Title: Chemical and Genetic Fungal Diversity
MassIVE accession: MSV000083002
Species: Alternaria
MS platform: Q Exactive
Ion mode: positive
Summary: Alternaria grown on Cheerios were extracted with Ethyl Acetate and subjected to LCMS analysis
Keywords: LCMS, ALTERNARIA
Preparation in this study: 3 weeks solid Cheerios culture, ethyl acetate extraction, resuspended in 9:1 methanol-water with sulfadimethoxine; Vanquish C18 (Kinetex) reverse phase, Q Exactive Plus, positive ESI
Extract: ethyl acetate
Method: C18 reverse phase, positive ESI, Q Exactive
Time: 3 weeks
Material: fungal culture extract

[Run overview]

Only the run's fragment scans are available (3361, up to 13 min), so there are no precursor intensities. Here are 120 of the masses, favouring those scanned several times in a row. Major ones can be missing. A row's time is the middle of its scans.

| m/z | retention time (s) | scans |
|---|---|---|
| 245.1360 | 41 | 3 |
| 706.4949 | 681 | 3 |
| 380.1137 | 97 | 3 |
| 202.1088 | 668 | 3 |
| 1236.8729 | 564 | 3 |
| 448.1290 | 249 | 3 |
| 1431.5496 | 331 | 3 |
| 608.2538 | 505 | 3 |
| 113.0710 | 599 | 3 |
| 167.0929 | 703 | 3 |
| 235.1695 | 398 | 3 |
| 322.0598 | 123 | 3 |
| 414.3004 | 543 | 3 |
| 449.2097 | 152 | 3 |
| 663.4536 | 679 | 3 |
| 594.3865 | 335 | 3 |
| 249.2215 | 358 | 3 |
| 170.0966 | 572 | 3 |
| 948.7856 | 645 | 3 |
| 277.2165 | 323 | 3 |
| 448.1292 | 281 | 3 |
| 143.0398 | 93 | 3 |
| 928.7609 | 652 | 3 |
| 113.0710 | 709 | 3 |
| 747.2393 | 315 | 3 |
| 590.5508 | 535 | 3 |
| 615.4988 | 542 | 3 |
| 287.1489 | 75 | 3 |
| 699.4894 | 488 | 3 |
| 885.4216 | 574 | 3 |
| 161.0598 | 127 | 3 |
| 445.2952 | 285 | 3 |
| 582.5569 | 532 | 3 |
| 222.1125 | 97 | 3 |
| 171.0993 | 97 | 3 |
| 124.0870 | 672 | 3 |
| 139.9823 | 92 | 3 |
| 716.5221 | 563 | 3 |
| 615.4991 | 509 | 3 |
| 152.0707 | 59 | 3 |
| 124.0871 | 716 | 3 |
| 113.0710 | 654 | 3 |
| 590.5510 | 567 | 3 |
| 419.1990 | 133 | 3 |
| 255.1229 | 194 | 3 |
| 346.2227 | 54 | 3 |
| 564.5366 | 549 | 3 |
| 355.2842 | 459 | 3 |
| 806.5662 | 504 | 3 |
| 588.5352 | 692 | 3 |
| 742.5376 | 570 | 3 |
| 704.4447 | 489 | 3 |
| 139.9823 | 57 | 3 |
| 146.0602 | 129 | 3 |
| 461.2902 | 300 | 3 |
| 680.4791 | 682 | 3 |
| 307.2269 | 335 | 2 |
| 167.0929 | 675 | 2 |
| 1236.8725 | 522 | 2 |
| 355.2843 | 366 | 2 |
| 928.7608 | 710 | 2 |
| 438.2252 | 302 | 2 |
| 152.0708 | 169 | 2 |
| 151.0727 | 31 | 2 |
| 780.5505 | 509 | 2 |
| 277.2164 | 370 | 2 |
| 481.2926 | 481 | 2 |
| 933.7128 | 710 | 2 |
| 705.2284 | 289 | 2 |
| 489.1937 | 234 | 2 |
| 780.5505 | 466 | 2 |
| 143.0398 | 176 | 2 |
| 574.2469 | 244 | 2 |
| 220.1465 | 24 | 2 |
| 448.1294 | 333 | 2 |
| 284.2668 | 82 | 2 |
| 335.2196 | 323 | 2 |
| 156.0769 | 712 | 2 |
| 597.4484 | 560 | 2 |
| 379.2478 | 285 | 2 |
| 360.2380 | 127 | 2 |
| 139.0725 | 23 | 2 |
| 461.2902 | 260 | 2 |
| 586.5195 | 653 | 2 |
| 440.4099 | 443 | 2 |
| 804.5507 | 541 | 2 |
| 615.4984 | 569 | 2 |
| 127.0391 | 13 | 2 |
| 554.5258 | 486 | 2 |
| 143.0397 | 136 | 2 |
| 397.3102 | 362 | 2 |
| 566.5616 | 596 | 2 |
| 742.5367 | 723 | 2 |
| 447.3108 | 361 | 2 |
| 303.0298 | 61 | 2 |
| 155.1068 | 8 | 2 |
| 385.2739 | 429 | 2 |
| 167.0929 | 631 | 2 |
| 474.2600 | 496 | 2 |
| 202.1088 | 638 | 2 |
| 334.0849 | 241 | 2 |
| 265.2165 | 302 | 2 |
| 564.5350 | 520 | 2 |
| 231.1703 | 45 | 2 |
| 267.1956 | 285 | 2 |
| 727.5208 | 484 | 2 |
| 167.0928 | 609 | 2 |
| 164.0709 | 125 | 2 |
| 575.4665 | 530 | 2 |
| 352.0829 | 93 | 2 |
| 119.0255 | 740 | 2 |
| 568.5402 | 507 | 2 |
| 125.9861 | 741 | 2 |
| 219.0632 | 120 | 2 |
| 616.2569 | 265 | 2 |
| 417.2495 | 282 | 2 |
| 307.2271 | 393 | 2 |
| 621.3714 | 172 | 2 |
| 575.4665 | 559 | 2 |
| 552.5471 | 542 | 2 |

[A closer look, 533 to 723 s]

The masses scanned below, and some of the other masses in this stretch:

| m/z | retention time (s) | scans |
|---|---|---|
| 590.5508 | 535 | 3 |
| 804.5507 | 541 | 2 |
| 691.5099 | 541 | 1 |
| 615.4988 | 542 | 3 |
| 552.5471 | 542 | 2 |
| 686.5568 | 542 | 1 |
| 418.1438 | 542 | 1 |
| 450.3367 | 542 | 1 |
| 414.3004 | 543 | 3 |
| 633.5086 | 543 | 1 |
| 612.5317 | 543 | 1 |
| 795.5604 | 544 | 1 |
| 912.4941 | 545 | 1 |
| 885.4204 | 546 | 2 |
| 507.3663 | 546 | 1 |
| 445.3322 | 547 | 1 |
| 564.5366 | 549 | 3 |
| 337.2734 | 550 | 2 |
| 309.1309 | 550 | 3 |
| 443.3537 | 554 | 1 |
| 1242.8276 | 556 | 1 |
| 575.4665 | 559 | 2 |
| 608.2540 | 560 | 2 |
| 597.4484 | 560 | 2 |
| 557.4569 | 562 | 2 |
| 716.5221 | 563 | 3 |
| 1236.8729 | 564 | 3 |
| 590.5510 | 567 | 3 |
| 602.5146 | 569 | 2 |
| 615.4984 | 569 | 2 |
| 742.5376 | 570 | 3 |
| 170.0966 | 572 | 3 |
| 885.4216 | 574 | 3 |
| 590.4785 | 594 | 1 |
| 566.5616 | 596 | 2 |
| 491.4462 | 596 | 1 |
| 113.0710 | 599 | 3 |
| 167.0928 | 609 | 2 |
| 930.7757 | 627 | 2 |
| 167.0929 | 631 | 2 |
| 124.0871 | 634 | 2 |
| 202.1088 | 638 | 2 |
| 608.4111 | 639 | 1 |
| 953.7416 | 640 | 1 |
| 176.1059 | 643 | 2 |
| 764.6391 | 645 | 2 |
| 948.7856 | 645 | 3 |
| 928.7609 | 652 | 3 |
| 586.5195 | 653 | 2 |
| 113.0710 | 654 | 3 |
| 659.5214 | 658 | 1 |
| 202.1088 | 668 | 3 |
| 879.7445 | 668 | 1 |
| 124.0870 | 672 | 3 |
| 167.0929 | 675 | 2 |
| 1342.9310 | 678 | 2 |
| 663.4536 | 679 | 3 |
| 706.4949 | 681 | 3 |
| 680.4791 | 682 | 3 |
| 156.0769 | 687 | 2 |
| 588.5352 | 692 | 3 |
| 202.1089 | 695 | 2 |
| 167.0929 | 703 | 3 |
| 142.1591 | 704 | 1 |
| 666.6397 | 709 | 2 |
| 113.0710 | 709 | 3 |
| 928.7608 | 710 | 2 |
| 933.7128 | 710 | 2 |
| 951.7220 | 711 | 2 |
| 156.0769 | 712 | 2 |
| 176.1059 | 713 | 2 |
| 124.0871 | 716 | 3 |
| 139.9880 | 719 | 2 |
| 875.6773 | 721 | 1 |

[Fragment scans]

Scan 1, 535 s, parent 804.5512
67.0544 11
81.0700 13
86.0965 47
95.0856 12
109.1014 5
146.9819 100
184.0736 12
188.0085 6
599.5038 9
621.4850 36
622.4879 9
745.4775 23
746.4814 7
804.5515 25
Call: Tentatively the lipid PC 36:4 (C44H80NO8P, [M+Na]+).
Peak formulas, by exact mass:
- 67.0544: C5H7+
- 81.0700: C6H9+
- 86.0965: C5H12N+
- 95.0856: C7H11+
- 109.1014: C8H13+
- 146.9819: C2H5NaO4P+
- 188.0085: C4H8NNaO4P+
- 599.5038: C39H67O4+
- 745.4775: C41H71NaO8P+
- 804.5515: C44H80NNaO8P+ precursor

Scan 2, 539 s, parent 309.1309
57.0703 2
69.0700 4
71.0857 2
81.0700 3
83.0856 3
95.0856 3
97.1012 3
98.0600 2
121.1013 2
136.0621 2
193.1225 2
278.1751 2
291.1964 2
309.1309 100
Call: Likely formula C14H22O6 ([M+Na]+, ion C14H22NaO6+).
Peak formulas, by exact mass:
- 57.0703: C4H9+
- 69.0700: C5H9+
- 71.0857: C5H11+
- 81.0700: C6H9+
- 83.0856: C6H11+
- 95.0856: C7H11+
- 97.1012: C7H13+
- 193.1225: C12H17O2+
- 309.1309: C14H22NaO6+ precursor

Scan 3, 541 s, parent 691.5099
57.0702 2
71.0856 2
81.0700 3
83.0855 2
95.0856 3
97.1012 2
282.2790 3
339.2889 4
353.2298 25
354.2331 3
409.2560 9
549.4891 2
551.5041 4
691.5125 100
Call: By mass alone: 97.1012 C7H13+, 95.0856 C7H11+, 83.0855 C6H11+, 81.0700 C6H9+, 71.0856 C5H11+, 57.0702 C4H9+.

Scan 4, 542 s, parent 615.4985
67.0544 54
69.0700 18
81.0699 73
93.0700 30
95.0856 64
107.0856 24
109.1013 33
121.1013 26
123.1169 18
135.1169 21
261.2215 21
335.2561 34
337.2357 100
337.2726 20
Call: Ion formula C39H67O5+; adduct and structure open. Class: Glycerolipids.
Peak formulas, by exact mass:
- 67.0544: C5H7+
- 69.0700: C5H9+
- 81.0699: C6H9+
- 93.0700: C7H9+
- 95.0856: C7H11+
- 107.0856: C8H11+
- 109.1013: C8H13+
- 123.1169: C9H15+
- 135.1169: C10H15+
- 261.2215: C18H29O+

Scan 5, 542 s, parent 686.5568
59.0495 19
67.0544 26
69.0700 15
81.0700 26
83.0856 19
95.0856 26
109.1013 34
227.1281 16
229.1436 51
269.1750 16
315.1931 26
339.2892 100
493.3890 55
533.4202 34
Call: Best ion formula, uncertain: C39H76NO8+.
Peak formulas, by exact mass:
- 59.0495: C3H7O+
- 67.0544: C5H7+
- 69.0700: C5H9+
- 81.0700: C6H9+
- 83.0856: C6H11+
- 95.0856: C7H11+
- 109.1013: C8H13+
- 227.1281: C12H19O4+
- 229.1436: C12H21O4+
- 269.1750: C15H25O4+
- 339.2892: C21H39O3+

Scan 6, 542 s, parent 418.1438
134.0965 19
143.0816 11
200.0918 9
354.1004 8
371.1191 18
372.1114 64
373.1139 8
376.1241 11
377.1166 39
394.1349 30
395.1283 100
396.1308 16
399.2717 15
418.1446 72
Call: By mass alone: 143.0816 C6H11N2O2+, 134.0965 C9H12N+.

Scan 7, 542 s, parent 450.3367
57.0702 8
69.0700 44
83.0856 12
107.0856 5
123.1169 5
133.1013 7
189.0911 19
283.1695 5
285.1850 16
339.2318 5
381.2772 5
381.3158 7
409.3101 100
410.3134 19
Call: Best ion formula, uncertain: C30H44NO2+. Another ion of the same compound would help confirm this.
Peak formulas, by exact mass:
- 57.0702: C4H9+
- 69.0700: C5H9+
- 83.0856: C6H11+
- 107.0856: C8H11+
- 123.1169: C9H15+
- 133.1013: C10H13+
- 189.0911: C12H13O2+
- 283.1695: C19H23O2+
- 285.1850: C19H25O2+
- 339.2318: C23H31O2+
- 381.3158: C27H41O+
- 409.3101: C28H41O2+

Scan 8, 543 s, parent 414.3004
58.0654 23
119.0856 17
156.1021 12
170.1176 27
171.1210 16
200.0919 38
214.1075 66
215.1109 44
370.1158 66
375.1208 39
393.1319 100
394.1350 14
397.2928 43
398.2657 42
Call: Ion formula C26H40NO3+; adduct and structure open. This scan alone may not settle the call. Some main peaks are unassigned, so the spectrum may be mixed.

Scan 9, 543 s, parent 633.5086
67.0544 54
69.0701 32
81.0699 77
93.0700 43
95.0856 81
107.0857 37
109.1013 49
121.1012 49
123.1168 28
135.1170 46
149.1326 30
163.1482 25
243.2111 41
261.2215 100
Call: Best ion formula, uncertain: C39H69O6+.
Peak formulas, by exact mass:
- 67.0544: C5H7+
- 69.0701: C5H9+
- 81.0699: C6H9+
- 93.0700: C7H9+
- 95.0856: C7H11+
- 107.0857: C8H11+
- 109.1013: C8H13+
- 123.1168: C9H15+
- 135.1170: C10H15+
- 149.1326: C11H17+
- 163.1482: C12H19+
- 243.2111: C18H27+
- 261.2215: C18H29O+

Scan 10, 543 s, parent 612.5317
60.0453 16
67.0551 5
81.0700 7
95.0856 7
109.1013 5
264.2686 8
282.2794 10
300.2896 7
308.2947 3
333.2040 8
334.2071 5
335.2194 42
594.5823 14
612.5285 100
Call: By mass alone: 109.1013 C8H13+, 95.0856 C7H11+, 81.0700 C6H9+.

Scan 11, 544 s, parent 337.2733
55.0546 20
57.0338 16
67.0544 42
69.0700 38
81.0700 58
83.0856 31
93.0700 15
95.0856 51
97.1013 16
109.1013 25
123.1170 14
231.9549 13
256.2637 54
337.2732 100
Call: Tentatively the lipid MG 18:2 (C21H38O4, [M+H-H2O]+).
Peak formulas, by exact mass:
- 55.0546: C4H7+
- 57.0338: C3H5O+
- 67.0544: C5H7+
- 69.0700: C5H9+
- 81.0700: C6H9+
- 83.0856: C6H11+
- 93.0700: C7H9+
- 95.0856: C7H11+
- 97.1013: C7H13+
- 109.1013: C8H13+
- 123.1170: C9H15+
- 337.2732: C21H37O3+ precursor

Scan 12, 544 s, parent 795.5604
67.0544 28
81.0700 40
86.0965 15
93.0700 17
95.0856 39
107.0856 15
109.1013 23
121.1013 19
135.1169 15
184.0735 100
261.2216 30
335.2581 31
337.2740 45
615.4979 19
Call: Best ion formula, uncertain: C42H81N2NaO8P+. Another ion of the same compound would help confirm this.
Peak formulas, by exact mass:
- 67.0544: C5H7+
- 81.0700: C6H9+
- 86.0965: C5H12N+
- 93.0700: C7H9+
- 95.0856: C7H11+
- 107.0856: C8H11+
- 109.1013: C8H13+
- 135.1169: C10H15+
- 261.2216: C18H29O+

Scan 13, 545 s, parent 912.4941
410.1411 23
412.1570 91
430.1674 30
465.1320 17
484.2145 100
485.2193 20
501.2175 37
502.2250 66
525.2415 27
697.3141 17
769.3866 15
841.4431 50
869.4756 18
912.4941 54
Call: Not annotated.

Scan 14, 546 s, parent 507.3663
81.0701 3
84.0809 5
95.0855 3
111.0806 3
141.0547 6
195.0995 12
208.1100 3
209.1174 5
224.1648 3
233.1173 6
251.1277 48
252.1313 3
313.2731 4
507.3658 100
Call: By mass alone: 141.0547 C7H9O3+, 111.0806 C7H11O+, 95.0855 C7H11+, 84.0809 C5H10N+, 81.0701 C6H9+.

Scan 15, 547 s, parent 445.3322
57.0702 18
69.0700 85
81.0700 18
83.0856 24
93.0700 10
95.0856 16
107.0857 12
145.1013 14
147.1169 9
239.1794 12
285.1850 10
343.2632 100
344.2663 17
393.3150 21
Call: Likely formula C28H44O4 ([M+H]+, ion C28H45O4+).
Peak formulas, by exact mass:
- 57.0702: C4H9+
- 69.0700: C5H9+
- 81.0700: C6H9+
- 83.0856: C6H11+
- 93.0700: C7H9+
- 95.0856: C7H11+
- 107.0857: C8H11+
- 145.1013: C11H13+
- 147.1169: C11H15+
- 239.1794: C18H23+
- 285.1850: C19H25O2+
- 343.2632: C23H35O2+

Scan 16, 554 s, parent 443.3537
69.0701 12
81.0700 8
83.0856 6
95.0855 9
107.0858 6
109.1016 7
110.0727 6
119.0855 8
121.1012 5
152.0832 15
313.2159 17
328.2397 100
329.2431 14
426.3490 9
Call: By mass alone: 119.0855 C9H11+, 109.1016 C8H13+, 107.0858 C8H11+, 95.0855 C7H11+, 83.0856 C6H11+, 81.0700 C6H9+, 69.0701 C5H9+.

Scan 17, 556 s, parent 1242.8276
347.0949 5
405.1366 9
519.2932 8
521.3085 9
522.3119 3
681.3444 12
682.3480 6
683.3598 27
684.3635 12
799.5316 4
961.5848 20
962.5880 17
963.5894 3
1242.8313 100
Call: Unknown.

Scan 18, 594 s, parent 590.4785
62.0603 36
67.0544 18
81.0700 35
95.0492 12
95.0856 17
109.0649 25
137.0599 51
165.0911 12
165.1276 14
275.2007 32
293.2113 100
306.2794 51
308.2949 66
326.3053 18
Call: Best ion formula, uncertain: C36H64NO5+. Another ion of the same compound would help confirm this.
Peak formulas, by exact mass:
- 67.0544: C5H7+
- 81.0700: C6H9+
- 95.0492: C6H7O+
- 95.0856: C7H11+
- 109.0649: C7H9O+
- 137.0599: C8H9O2+
- 165.0911: C10H13O2+
- 165.1276: C11H17O+
- 275.2007: C18H27O2+
- 293.2113: C18H29O3+
- 306.2794: C20H36NO+
- 308.2949: C20H38NO+
- 326.3053: C20H40NO2+

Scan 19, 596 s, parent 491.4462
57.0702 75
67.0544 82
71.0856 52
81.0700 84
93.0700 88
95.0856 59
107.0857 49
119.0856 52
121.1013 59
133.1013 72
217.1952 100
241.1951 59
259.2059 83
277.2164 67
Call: Likely formula C32H58O3 ([M+H]+, ion C32H59O3+).
Peak formulas, by exact mass:
- 57.0702: C4H9+
- 67.0544: C5H7+
- 71.0856: C5H11+
- 81.0700: C6H9+
- 93.0700: C7H9+
- 95.0856: C7H11+
- 107.0857: C8H11+
- 119.0856: C9H11+
- 133.1013: C10H13+
- 217.1952: C16H25+
- 241.1951: C18H25+
- 259.2059: C18H27O+
- 277.2164: C18H29O2+

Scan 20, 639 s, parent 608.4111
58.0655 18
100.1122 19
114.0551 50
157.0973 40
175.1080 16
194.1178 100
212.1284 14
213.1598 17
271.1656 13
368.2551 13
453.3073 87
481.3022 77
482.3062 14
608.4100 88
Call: By mass alone: 157.0973 C7H13N2O2+, 114.0551 C5H8NO2+, 100.1122 C6H14N+, 58.0655 C3H8N+.

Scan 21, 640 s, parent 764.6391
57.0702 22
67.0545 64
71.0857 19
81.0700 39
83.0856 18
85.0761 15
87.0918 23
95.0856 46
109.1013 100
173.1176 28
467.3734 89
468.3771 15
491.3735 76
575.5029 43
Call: Best ion formula, uncertain: C46H86NO7+.
Peak formulas, by exact mass:
- 57.0702: C4H9+
- 67.0545: C5H7+
- 71.0857: C5H11+
- 81.0700: C6H9+
- 83.0856: C6H11+
- 95.0856: C7H11+
- 109.1013: C8H13+
- 173.1176: C9H17O3+
- 467.3734: C28H51O5+
- 491.3735: C30H51O5+
- 575.5029: C37H67O4+

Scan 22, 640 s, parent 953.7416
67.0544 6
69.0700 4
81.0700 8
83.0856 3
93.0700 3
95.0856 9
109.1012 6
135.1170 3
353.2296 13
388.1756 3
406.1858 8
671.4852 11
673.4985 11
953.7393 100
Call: Best ion formula, uncertain: C57H102NaO9+.
Peak formulas, by exact mass:
- 67.0544: C5H7+
- 69.0700: C5H9+
- 81.0700: C6H9+
- 83.0856: C6H11+
- 93.0700: C7H9+
- 95.0856: C7H11+
- 109.1012: C8H13+
- 135.1170: C10H15+
- 353.2296: C18H34NaO5+
- 671.4852: C39H68NaO7+
- 953.7393: C57H102NaO9+ precursor

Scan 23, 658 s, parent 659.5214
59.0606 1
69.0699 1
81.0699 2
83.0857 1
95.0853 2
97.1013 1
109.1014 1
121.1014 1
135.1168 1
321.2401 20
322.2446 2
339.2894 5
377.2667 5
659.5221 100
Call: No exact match. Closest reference: DG 36:2 ([M+Na]+ 643.5272), shifted by +15.9949 (+O). So [M+Na]+ of C39H72O6. Treat the relationship as a lead only.
Peak formulas, by exact mass:
- 69.0699: C5H9+
- 81.0699: C6H9+
- 83.0857: C6H11+
- 95.0853: C7H11+
- 97.1013: C7H13+
- 109.1014: C8H13+
- 135.1168: C10H15+
- 321.2401: C18H34NaO3+
- 339.2894: C21H39O3+
- 377.2667: C21H38NaO4+
- 659.5221: C39H72NaO6+ precursor

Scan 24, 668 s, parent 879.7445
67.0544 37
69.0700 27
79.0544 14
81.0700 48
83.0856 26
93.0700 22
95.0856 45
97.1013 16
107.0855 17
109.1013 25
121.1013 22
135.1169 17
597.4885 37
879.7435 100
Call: Likely formula C57H98O6 ([M+H]+, ion C57H99O6+).
Peak formulas, by exact mass:
- 67.0544: C5H7+
- 69.0700: C5H9+
- 79.0544: C6H7+
- 81.0700: C6H9+
- 83.0856: C6H11+
- 93.0700: C7H9+
- 95.0856: C7H11+
- 97.1013: C7H13+
- 107.0855: C8H11+
- 109.1013: C8H13+
- 135.1169: C10H15+
- 597.4885: C39H65O4+
- 879.7435: C57H99O6+ precursor

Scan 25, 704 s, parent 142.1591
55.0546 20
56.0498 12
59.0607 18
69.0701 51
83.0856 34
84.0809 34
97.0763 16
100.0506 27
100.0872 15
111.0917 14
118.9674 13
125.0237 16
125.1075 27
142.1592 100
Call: Ion formula C9H20N+; adduct and structure open.
Peak formulas, by exact mass:
- 55.0546: C4H7+
- 56.0498: C3H6N+
- 69.0701: C5H9+
- 83.0856: C6H11+
- 84.0809: C5H10N+
- 142.1592: C9H20N+ precursor

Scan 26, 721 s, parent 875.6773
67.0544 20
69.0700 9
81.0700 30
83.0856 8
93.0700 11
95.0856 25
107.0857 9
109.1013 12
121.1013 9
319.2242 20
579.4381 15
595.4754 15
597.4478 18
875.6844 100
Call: By mass alone: 109.1013 C8H13+, 107.0857 C8H11+, 95.0856 C7H11+, 93.0700 C7H9+, 83.0856 C6H11+, 81.0700 C6H9+, 69.0700 C5H9+, 67.0544 C5H7+.

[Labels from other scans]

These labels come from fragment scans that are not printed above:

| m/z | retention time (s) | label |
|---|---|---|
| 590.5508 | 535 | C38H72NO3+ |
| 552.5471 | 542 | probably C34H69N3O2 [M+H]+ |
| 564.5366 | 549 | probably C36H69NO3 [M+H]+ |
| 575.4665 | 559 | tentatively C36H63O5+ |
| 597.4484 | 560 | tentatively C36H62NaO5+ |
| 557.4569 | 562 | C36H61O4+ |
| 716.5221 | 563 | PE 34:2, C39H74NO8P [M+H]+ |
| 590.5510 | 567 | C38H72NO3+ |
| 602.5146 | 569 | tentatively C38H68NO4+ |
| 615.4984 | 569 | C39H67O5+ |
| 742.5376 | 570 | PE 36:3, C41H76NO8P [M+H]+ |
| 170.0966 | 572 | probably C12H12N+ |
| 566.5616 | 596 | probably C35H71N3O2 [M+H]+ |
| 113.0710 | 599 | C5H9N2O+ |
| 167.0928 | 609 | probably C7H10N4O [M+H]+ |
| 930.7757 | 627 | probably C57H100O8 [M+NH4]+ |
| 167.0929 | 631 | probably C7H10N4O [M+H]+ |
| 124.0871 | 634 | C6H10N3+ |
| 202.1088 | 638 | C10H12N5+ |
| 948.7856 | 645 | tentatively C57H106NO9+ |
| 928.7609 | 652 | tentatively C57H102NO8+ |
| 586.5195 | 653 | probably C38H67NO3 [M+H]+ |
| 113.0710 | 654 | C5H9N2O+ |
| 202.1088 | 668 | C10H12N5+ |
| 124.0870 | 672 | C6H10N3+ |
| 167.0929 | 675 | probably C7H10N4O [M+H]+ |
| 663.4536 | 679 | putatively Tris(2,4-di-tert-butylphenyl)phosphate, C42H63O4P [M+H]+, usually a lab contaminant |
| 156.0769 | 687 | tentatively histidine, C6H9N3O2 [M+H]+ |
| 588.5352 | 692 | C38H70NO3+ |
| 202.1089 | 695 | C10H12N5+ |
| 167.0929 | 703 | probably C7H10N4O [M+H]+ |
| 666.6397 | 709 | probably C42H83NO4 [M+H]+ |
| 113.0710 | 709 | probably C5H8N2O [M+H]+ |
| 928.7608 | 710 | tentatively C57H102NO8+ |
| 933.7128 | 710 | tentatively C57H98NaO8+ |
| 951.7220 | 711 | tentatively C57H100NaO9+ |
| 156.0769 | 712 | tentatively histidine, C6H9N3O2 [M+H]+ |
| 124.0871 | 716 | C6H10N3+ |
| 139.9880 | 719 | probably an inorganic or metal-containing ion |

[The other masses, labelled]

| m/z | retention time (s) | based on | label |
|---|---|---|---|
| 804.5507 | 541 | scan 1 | tentatively PC 36:4, C44H80NO8P [M+Na]+ |
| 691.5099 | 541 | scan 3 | unassigned |
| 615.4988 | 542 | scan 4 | C39H67O5+ |
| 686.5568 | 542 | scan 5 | tentatively C39H76NO8+ |
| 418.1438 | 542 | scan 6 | unassigned |
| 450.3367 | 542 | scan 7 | tentatively C30H44NO2+ |
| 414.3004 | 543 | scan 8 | probably C26H40NO3+ (the spectrum may be mixed) |
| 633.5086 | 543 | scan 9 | tentatively C39H69O6+ |
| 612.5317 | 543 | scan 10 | unassigned |
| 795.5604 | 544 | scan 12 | tentatively C42H81N2NaO8P+ |
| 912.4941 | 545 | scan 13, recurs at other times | unassigned (perhaps background, or a peak's tail) |
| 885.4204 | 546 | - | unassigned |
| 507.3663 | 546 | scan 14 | unassigned |
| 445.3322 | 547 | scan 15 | probably C28H44O4 [M+H]+ |
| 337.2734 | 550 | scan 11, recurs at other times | tentatively MG 18:2, C21H38O4 [M+H-H2O]+ (perhaps background, or a peak's tail) |
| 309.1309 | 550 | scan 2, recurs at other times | probably C14H22O6 [M+Na]+ (perhaps background, or a peak's tail) |
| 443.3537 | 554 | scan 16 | unassigned |
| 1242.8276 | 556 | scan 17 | unassigned |
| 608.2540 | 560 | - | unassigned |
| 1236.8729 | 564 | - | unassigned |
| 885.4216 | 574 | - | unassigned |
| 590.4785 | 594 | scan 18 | tentatively C36H64NO5+ |
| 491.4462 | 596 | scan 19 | probably C32H58O3 [M+H]+ |
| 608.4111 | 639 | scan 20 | unassigned |
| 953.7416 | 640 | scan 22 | tentatively C57H102NaO9+ |
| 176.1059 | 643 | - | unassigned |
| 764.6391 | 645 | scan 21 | tentatively C46H86NO7+ |
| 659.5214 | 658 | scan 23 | probably C39H72O6 [M+Na]+ |
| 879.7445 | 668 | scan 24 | probably C57H98O6 [M+H]+ |
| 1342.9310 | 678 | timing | probably [2M+NH4]+ of the molecule that gives 663.4536 (putatively Tris(2,4-di-tert-butylphenyl)phosphate), usually a lab contaminant |
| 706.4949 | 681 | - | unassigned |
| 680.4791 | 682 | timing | probably [M+NH4]+ of the molecule that gives 663.4536 (putatively Tris(2,4-di-tert-butylphenyl)phosphate), usually a lab contaminant |
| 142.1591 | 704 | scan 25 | C9H20N+ |
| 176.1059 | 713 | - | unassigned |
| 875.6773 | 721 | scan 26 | unassigned |

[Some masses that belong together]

- At 679 s, 3 masses probably come from one molecule, putatively Tris(2,4-di-tert-butylphenyl)phosphate (C42H63O4P), usually a lab contaminant: 663.4536 [M+H]+, 680.4791 [M+NH4]+ and 1342.9310 [2M+NH4]+.